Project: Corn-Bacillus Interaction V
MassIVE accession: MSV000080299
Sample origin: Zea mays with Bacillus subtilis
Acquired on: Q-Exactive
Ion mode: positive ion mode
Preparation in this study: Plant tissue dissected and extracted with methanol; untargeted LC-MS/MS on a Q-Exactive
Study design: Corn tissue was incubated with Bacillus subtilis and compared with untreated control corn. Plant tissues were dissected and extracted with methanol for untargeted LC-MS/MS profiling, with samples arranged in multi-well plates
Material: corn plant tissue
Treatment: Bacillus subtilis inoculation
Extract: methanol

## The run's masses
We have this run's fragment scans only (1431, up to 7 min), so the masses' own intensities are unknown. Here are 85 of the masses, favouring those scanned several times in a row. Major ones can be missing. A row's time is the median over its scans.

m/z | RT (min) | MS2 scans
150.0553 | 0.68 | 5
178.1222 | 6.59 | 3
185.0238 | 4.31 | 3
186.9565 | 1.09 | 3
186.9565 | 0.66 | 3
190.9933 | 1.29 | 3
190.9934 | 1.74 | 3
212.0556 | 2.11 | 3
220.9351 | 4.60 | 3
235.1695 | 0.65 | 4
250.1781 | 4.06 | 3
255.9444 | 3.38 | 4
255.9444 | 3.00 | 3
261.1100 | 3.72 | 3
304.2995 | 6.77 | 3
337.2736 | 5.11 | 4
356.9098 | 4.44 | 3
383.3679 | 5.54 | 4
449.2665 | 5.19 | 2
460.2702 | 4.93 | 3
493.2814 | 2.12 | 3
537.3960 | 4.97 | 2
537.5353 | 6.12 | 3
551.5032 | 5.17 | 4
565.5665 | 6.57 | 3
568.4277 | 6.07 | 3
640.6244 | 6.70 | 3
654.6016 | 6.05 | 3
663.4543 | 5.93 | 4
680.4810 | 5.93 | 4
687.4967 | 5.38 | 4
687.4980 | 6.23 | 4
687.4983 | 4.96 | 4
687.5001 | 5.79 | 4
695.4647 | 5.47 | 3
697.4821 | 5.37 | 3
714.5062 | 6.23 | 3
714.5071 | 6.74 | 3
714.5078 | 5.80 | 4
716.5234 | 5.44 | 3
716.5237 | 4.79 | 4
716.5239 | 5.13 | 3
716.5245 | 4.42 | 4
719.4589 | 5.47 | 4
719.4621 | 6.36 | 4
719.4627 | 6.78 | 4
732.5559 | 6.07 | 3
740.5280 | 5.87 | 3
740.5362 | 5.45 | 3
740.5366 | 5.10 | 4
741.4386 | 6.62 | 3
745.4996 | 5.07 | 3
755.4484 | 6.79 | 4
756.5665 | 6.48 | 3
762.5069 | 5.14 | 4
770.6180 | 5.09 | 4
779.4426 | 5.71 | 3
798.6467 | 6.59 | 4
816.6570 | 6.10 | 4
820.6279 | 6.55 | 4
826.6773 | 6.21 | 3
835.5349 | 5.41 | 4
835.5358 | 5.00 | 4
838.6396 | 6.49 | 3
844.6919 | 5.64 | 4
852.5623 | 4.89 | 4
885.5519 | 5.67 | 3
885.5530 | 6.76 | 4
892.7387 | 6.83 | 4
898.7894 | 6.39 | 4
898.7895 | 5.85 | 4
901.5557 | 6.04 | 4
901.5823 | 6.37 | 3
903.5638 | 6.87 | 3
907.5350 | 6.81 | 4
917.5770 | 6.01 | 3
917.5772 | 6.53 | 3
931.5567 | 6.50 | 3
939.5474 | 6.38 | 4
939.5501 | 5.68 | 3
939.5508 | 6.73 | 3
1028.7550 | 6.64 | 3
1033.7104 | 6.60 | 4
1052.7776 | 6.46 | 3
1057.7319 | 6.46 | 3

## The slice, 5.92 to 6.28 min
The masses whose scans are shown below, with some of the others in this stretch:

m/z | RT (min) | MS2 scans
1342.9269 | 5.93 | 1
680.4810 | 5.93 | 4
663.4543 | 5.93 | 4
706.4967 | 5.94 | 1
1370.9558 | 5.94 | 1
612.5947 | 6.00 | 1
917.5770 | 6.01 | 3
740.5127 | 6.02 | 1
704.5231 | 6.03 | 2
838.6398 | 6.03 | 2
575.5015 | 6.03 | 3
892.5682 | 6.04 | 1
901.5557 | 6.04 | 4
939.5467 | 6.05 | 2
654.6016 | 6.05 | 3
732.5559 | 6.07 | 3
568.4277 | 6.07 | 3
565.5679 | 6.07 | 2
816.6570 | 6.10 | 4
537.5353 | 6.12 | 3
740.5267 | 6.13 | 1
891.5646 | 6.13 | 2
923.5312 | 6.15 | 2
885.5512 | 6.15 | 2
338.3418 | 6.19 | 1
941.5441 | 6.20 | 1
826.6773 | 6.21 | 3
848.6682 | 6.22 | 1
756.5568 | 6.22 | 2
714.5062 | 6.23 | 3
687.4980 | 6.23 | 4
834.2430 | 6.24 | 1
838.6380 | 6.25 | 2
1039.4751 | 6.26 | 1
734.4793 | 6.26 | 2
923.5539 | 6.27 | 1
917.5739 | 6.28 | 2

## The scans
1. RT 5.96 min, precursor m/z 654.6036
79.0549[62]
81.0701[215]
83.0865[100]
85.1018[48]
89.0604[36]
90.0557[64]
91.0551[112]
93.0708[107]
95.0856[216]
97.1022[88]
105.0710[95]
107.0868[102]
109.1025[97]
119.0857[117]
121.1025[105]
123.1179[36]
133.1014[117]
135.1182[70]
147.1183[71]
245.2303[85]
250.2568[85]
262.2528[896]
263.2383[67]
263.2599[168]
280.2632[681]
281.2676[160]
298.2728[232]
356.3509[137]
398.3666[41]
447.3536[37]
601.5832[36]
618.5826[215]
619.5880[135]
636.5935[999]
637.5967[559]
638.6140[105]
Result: Composition C40H80NO5+; not identified further. Class: Sphingolipids.
Assigned peaks: 79.0549 C6H7+; 81.0701 C6H9+; 83.0865 C6H11+; 85.1018 C6H13+; 90.0557 C3H8NO2+; 91.0551 C7H7+; 93.0708 C7H9+; 95.0856 C7H11+; 97.1022 C7H13+; 119.0857 C9H11+; 133.1014 C10H13+; 262.2528 C18H32N+; 263.2383 C18H31O+; 280.2632 C18H34NO+; 298.2728 C18H36NO2+; 356.3509 C22H46NO2+; 618.5826 C40H76NO3+; 636.5935 C40H78NO4+

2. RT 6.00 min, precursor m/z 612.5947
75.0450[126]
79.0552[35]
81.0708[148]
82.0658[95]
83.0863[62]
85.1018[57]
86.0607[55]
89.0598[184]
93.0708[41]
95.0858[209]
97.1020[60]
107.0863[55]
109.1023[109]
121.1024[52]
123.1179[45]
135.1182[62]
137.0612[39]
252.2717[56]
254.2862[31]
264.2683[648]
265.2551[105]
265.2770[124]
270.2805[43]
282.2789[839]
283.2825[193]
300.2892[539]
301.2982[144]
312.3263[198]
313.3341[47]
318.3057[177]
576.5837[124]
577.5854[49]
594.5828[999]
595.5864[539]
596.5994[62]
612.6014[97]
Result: Probably Cer 38:0;O3, C38H77NO4, as [M+H]+.
Assigned peaks: 75.0450 C3H7O2+; 81.0708 C6H9+; 82.0658 C5H8N+; 83.0863 C6H11+; 85.1018 C6H13+; 86.0607 C4H8NO+; 93.0708 C7H9+; 95.0858 C7H11+; 97.1020 C7H13+; 107.0863 C8H11+; 264.2683 C18H34N+; 270.2805 C17H36NO+; 282.2789 C18H36NO+; 300.2892 C18H38NO2+; 312.3263 C20H42NO+; 594.5828 C38H76NO3+

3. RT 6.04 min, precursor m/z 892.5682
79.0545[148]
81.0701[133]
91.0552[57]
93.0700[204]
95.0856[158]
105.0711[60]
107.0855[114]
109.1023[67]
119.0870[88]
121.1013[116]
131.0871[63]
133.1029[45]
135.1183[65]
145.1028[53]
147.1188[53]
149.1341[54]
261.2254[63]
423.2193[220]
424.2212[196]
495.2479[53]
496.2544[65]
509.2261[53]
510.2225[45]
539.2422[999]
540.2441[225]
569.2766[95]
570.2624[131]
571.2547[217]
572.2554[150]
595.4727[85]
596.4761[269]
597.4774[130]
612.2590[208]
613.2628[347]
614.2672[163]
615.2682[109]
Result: Fragments with one fitting formula: 121.1013 C9H13+, 107.0855 C8H11+, 95.0856 C7H11+, 93.0700 C7H9+, 91.0552 C7H7+, 81.0701 C6H9+, 79.0545 C6H7+.

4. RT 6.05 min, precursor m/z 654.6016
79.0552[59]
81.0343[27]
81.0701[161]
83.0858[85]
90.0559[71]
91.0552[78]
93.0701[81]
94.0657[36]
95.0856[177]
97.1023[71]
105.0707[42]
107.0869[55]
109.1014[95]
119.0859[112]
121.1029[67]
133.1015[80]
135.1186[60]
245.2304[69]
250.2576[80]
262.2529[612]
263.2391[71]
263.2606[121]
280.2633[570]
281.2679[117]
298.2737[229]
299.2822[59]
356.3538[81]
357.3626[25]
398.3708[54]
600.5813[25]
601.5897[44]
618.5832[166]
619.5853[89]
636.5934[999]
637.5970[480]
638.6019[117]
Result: Composition C40H80NO5+; not identified further.
Assigned peaks: 79.0552 C6H7+; 81.0701 C6H9+; 83.0858 C6H11+; 90.0559 C3H8NO2+; 91.0552 C7H7+; 93.0701 C7H9+; 95.0856 C7H11+; 105.0707 C8H9+; 109.1014 C8H13+; 119.0859 C9H11+; 133.1015 C10H13+; 262.2529 C18H32N+; 280.2633 C18H34NO+; 298.2737 C18H36NO2+; 356.3538 C22H46NO2+; 618.5832 C40H76NO3+; 636.5934 C40H78NO4+

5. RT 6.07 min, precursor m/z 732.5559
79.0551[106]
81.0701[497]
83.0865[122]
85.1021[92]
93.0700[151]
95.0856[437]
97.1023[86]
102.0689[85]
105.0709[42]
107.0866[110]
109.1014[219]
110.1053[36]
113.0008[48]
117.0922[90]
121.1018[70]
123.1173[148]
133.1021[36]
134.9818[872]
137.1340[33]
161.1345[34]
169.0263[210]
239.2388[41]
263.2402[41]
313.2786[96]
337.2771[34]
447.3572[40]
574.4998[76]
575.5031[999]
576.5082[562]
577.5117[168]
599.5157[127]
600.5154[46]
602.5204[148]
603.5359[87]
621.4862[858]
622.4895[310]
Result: Ion C40H79NO8P+, likely [M+H]+ of C40H78NO8P; structure open.
Possible structures for C40H75O8P [M+NH4]+ (probability): CCCCCC=CCC=CCCCCCCCC(=O)OC(COC(=O)CCCCCCCCCCCCCCC)COP(=O)(O)OCCC 10%; CCCCCC=CCC=CCCCCCCCCCC(=O)OC(COC(=O)CCCCCCCCCCCCCCC)COP(=O)(O)OC 4%; CCCCCCCCC=CCCCCCCCC(=O)OCC(COP(=O)(O)OC)OC(=O)CCCCCCCC=CCCCCCCCC 4%; not listed 82%
Assigned peaks: 79.0551 C6H7+; 81.0701 C6H9+; 83.0865 C6H11+; 85.1021 C6H13+; 93.0700 C7H9+; 95.0856 C7H11+; 105.0709 C8H9+; 109.1014 C8H13+; 113.0008 CH6O4P+; 121.1018 C9H13+; 123.1173 C9H15+; 169.0263 C4H10O5P+; 575.5031 C37H67O4+; 576.5082 C37H68O4+•; 599.5157 C36H72O4P+; 600.5154 C35H71NO4P+; 603.5359 C39H71O4+; 621.4862 C34H70O7P+

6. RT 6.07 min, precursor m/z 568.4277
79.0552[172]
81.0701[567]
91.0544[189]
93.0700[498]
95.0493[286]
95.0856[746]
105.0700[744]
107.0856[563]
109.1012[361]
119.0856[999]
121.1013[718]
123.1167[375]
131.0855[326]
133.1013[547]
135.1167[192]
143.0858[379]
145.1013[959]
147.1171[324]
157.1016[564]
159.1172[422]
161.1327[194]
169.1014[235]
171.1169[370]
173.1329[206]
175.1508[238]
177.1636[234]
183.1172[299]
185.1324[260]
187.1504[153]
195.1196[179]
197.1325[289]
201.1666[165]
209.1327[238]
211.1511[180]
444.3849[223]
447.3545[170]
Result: Formula candidates: C36H59NO2P+ 0.11. Fragments with one fitting formula: 173.1329 C13H17+, 171.1169 C13H15+, 169.1014 C13H13+, 161.1327 C12H17+, 159.1172 C12H15+, 157.1016 C12H13+, 147.1171 C11H15+, 145.1013 C11H13+, 143.0858 C11H11+, 135.1167 C10H15+, 133.1013 C10H13+, 131.0855 C10H11+, 123.1167 C9H15+, 121.1013 C9H13+, 119.0856 C9H11+, 109.1012 C8H13+, 107.0856 C8H11+, 105.0700 C8H9+, 95.0856 C7H11+, 93.0700 C7H9+, 91.0544 C7H7+, 81.0701 C6H9+, 79.0552 C6H7+.

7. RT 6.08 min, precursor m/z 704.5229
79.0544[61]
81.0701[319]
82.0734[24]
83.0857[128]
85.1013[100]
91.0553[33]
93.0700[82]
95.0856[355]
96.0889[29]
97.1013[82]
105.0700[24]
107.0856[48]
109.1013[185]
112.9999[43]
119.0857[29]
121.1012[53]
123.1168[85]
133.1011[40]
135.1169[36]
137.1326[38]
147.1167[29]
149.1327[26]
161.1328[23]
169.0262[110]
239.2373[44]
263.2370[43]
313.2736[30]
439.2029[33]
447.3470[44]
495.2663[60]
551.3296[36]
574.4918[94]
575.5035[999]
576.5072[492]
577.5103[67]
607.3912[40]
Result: Ion C38H75NO8P+, likely [M+NH4]+ of C38H71O8P; structure open. Class: Glycerophospholipids.
Assigned peaks: 79.0544 C6H7+; 81.0701 C6H9+; 83.0857 C6H11+; 85.1013 C6H13+; 93.0700 C7H9+; 95.0856 C7H11+; 97.1013 C7H13+; 107.0856 C8H11+; 109.1013 C8H13+; 112.9999 CH6O4P+; 121.1012 C9H13+; 123.1168 C9H15+; 169.0262 C4H10O5P+; 239.2373 C16H31O+; 263.2370 C18H31O+; 575.5035 C37H67O4+

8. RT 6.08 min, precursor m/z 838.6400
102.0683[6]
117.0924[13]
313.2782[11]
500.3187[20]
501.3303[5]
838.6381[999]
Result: Probably HexCer 40:1;O4, C46H89NO10, as [M+Na]+. This ion alone may not settle the call.
Assigned peaks: 313.2782 C22H35N+•; 500.3187 C24H47NNaO8+; 838.6381 C46H89NNaO10+ precursor

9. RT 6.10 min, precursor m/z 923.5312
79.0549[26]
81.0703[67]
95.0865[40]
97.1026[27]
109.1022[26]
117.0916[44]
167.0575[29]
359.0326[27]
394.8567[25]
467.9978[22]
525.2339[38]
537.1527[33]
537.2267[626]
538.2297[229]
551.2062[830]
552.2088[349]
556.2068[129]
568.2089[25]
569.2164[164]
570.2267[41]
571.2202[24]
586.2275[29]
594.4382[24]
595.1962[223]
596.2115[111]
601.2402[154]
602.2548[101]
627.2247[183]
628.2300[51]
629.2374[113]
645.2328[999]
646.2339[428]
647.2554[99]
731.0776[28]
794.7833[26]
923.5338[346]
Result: Best ion formula, uncertain: C55H72N4NaO7+. This ion alone may not settle the call.
Assigned peaks: 81.0703 C6H9+; 117.0916 C6H13O2+; 595.1962 C34H28N4NaO5+; 601.2402 C34H34N4NaO5+; 627.2247 C35H32N4NaO6+; 923.5338 C55H72N4NaO7+ precursor

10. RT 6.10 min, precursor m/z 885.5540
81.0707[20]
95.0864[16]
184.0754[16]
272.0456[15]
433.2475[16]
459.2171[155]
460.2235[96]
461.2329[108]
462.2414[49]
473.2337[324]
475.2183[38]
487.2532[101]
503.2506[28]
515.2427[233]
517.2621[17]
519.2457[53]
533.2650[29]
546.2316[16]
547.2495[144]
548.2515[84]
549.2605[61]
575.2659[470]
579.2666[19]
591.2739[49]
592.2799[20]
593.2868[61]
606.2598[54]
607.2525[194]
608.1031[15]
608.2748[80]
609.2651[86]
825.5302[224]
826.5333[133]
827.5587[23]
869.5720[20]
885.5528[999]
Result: Ion C55H73N4O6+, likely [M+H]+ of C55H72N4O6; structure open. Class: Tetrapyrroles and derivatives. A better scan would help confirm this.
Possible structures for C55H72N4O6 [M+H]+ (probability): Pheophytin-b, C=Cc1c(C)c2cc3nc(c4c5[nH]c(cc6nc(cc1[nH]2)C(C=O)=C6CC)c(C)c5C(=O)C4C(=O)OC)C(CCC(=O)OCC=C(C)CCCC(C)CCCC(C)CCCC(C)C)C3C 22%; C=CC1=C(C)c2cc3[nH]c(c4c5nc(cc6[nH]c(cc1n2)c(C=O)c6CC)C(C)=C5C(=O)C4C(=O)OC)C(CCC(=O)OCC=C(C)CCCC(C)CCCC(C)CCCC(C)C)C3C 7%; C=CC1=C(CO)c2cc3[nH]c(cc4nc(c5c6[nH]c(cc1n2)c(C)c6C(O)=C5C(=O)OC)C(CCC(=O)OCC=C(C)CCCC(C)CCCC(C)CCCC(C)C)C4C)c(C)c3C=C 3%; CCC1=C(C)c2cc3[nH]c(cc4nc(c5c6[nH]c(cc1n2)c(C)c6C(=O)C=5C(=O)OC)C(CCC(=O)OCC=C(C)CCCC(C)CCCC(C)CCCC(C)C)=C4C)c(C)c3=C(C)O 3%; CCC1=C(C)c2cc3[nH]c(cc4nc(c5c6[nH]c(cc1n2)c(C)c6C(O)=C5C(=O)OC)C(CCC(=O)OCC=C(C)CCCC(C)CCCC(C)CCCC(C)C)=C4C)c(C)c3C(C)=O 3%; not listed 62%
Assigned peaks: 81.0707 C6H9+; 460.2235 C27H30N3O4+; 475.2183 C35H27N2+; 487.2532 C25H35N4O6+; 533.2650 C31H37N2O6+; 547.2495 C36H35O5+; 548.2515 C34H34N3O4+; 549.2605 C36H37O5+; 575.2659 C35H35N4O4+; 591.2739 C38H39O6+; 593.2868 C38H41O6+; 606.2598 C36H36N3O6+; 607.2525 C35H35N4O6+; 608.2748 C36H38N3O6+; 825.5302 C53H69N4O4+; 826.5333 C54H70N2O5+•; 885.5528 C55H73N4O6+ precursor

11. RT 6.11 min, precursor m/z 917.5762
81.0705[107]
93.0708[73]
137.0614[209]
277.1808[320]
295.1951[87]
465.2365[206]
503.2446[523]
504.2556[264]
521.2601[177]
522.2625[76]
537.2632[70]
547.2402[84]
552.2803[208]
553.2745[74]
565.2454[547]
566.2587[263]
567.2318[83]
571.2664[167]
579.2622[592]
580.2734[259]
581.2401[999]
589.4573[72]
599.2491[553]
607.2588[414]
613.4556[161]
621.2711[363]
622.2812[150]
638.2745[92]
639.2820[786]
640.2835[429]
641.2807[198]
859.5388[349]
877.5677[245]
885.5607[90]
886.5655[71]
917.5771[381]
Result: Fragments with one fitting formula: 93.0708 C7H9+, 81.0705 C6H9+.

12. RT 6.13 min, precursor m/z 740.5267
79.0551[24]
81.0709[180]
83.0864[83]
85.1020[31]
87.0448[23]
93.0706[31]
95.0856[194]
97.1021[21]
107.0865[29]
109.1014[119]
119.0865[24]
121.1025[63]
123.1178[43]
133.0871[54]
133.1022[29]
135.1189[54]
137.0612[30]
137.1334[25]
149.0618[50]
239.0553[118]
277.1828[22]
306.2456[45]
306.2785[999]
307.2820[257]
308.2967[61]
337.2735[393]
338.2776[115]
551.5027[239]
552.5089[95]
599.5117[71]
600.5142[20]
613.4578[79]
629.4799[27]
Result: Ion C41H75NO8P+, likely [M+H]+ of C41H74NO8P; structure open. Class: Glycerophospholipids. A better scan would help confirm this.
Assigned peaks: 81.0709 C6H9+; 83.0864 C6H11+; 95.0856 C7H11+; 109.1014 C8H13+; 123.1178 C9H15+; 306.2785 C20H36NO+; 308.2967 C20H38NO+; 337.2735 C21H37O3+; 551.5027 C35H67O4+; 613.4578 C35H66O6P+

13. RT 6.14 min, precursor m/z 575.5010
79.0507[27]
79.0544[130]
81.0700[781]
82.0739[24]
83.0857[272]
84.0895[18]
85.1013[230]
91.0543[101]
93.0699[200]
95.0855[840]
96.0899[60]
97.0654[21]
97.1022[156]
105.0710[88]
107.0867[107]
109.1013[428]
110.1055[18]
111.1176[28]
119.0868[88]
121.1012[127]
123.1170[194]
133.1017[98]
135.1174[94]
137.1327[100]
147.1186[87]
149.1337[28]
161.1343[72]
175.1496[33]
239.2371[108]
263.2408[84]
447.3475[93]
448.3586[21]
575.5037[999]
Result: Fragments with one fitting formula: 137.1327 C10H17+, 135.1174 C10H15+, 133.1017 C10H13+, 123.1170 C9H15+, 121.1012 C9H13+, 109.1013 C8H13+, 95.0855 C7H11+, 93.0699 C7H9+, 91.0543 C7H7+, 85.1013 C6H13+, 83.0857 C6H11+, 81.0700 C6H9+, 79.0544 C6H7+.

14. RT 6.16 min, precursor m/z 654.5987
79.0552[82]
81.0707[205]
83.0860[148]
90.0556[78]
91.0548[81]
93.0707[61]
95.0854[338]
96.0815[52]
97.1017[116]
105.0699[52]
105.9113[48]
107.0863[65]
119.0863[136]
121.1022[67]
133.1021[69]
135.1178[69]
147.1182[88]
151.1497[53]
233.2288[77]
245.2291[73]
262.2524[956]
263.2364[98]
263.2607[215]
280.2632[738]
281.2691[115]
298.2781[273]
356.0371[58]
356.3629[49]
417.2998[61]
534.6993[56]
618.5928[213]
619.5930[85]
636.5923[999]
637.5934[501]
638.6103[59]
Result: Fragments with one fitting formula: 135.1178 C10H15+, 133.1021 C10H13+, 121.1022 C9H13+, 119.0863 C9H11+, 107.0863 C8H11+, 105.0699 C8H9+, 97.1017 C7H13+, 96.0815 C6H10N+, 95.0854 C7H11+, 93.0707 C7H9+, 91.0548 C7H7+, 90.0556 C3H8NO2+, 83.0860 C6H11+, 81.0707 C6H9+, 79.0552 C6H7+.

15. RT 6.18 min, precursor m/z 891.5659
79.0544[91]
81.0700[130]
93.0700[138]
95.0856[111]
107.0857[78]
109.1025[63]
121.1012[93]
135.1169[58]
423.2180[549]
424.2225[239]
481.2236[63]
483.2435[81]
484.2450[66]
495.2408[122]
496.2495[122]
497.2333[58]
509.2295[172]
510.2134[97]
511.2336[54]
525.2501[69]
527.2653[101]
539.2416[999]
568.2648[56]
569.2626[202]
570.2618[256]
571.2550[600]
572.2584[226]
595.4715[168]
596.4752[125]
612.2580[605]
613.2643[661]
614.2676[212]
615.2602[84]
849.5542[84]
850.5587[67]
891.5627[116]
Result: Fragments with one fitting formula: 135.1169 C10H15+, 121.1012 C9H13+, 107.0857 C8H11+, 95.0856 C7H11+, 93.0700 C7H9+, 81.0700 C6H9+, 79.0544 C6H7+.

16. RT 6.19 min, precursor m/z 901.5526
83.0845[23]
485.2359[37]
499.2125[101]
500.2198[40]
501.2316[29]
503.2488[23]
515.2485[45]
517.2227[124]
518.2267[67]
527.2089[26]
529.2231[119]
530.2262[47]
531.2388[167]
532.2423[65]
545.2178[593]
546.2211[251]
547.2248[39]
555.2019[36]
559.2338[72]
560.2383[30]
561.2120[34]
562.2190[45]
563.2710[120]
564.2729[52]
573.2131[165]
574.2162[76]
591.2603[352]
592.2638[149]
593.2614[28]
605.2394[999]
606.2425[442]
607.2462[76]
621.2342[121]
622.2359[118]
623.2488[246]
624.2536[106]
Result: Ion C55H73N4O7+, likely [M+H]+ of C55H72N4O7; structure open. A better scan would help confirm this.
Possible structures for C55H72N4O7 [M+H]+ (probability): C=Cc1c(C)c2cc3nc(c4c5[nH]c(cc6nc(cc1[nH]2)C(C=O)=C6CC)c(C)c5C(=O)C4(O)C(=O)OC)C(CCC(=O)OCC=C(C)CCCC(C)CCCC(C)CCCC(C)C)C3C 22%; not listed 78%
Assigned peaks: 515.2485 C26H35N4O7+; 518.2267 C29H32N3O6+; 545.2178 C33H29N4O4+; 559.2338 C34H31N4O4+; 573.2131 C34H29N4O5+; 591.2603 C35H35N4O5+; 605.2394 C35H33N4O6+; 621.2342 C35H33N4O7+; 623.2488 C35H35N4O7+

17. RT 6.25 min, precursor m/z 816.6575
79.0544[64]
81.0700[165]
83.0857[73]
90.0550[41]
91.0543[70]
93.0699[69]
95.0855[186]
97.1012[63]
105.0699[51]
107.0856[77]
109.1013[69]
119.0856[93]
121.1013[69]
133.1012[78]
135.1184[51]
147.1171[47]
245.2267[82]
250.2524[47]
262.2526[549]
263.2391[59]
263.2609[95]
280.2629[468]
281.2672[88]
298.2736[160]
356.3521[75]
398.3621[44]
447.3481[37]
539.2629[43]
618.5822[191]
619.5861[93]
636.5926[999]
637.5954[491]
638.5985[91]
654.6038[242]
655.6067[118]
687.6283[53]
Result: Elutes with scan 8, and together they fit one molecule, C46H89NO10, as [M+Na]+ there and [M+H]+ here. So this ion is probably C46H90NO10+.
Assigned peaks: 79.0544 C6H7+; 81.0700 C6H9+; 83.0857 C6H11+; 90.0550 C3H8NO2+; 91.0543 C7H7+; 93.0699 C7H9+; 95.0855 C7H11+; 97.1012 C7H13+; 105.0699 C8H9+; 107.0856 C8H11+; 109.1013 C8H13+; 119.0856 C9H11+; 121.1013 C9H13+; 133.1012 C10H13+; 147.1171 C11H15+; 245.2267 C18H29+; 250.2524 C17H32N+; 262.2526 C18H32N+; 280.2629 C18H34NO+; 298.2736 C18H36NO2+; 356.3521 C22H46NO2+; 398.3621 C24H48NO3+; 618.5822 C40H76NO3+; 636.5926 C40H78NO4+; 654.6038 C40H80NO5+; 687.6283 C45H83O4+

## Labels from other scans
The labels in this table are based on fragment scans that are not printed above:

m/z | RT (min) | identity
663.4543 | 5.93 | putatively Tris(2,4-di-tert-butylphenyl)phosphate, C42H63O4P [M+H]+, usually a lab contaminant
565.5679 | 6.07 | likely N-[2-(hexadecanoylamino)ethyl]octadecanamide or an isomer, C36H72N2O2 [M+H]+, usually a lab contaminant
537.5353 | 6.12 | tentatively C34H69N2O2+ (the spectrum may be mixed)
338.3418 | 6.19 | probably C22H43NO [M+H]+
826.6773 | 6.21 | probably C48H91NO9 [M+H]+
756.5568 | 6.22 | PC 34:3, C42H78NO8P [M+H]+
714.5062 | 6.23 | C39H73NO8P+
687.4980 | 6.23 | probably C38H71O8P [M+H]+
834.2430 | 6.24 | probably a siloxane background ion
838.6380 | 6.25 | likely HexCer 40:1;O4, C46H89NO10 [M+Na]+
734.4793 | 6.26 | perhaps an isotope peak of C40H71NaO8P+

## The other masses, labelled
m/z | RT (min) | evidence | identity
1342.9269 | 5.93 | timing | probably [2M+NH4]+ of the molecule that gives 663.4543 (putatively Tris(2,4-di-tert-butylphenyl)phosphate), usually a lab contaminant
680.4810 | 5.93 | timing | probably [M+NH4]+ of the molecule that gives 663.4543 (putatively Tris(2,4-di-tert-butylphenyl)phosphate), usually a lab contaminant
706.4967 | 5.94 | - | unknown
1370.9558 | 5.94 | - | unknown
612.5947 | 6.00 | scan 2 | likely Cer 38:0;O3, C38H77NO4 [M+H]+
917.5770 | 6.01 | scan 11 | unknown
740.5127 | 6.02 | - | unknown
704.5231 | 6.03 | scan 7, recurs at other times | probably C38H71O8P [M+NH4]+ (perhaps background, or a peak's tail)
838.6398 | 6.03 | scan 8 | likely HexCer 40:1;O4, C46H89NO10 [M+Na]+
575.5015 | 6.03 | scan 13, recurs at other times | unknown (perhaps background, or a peak's tail)
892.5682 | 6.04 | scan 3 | unknown
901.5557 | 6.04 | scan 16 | probably C55H72N4O7 [M+H]+
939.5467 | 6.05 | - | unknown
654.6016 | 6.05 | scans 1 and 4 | C40H80NO5+
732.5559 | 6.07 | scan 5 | probably C40H78NO8P [M+H]+
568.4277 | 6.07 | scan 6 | unknown
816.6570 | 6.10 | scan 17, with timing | probably [M+H]+ of the molecule that gives 838.6398 (likely HexCer 40:1;O4)
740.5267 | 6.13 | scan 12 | probably C41H74NO8P [M+H]+
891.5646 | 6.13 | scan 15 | unknown
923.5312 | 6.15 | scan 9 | tentatively C55H72N4NaO7+
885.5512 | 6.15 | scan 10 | probably C55H72N4O6 [M+H]+
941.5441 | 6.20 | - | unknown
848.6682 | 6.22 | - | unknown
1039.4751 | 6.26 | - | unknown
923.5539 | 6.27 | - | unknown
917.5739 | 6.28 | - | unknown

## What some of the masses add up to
- At 5.93 min, 3 masses probably come from one molecule, putatively Tris(2,4-di-tert-butylphenyl)phosphate (C42H63O4P), usually a lab contaminant: 663.4543 [M+H]+, 680.4810 [M+NH4]+ and 1342.9269 [2M+NH4]+.
- At 6.03 min, 2 masses probably come from one molecule, likely HexCer 40:1;O4 (C46H89NO10): 838.6398 [M+Na]+ and 816.6570 [M+H]+.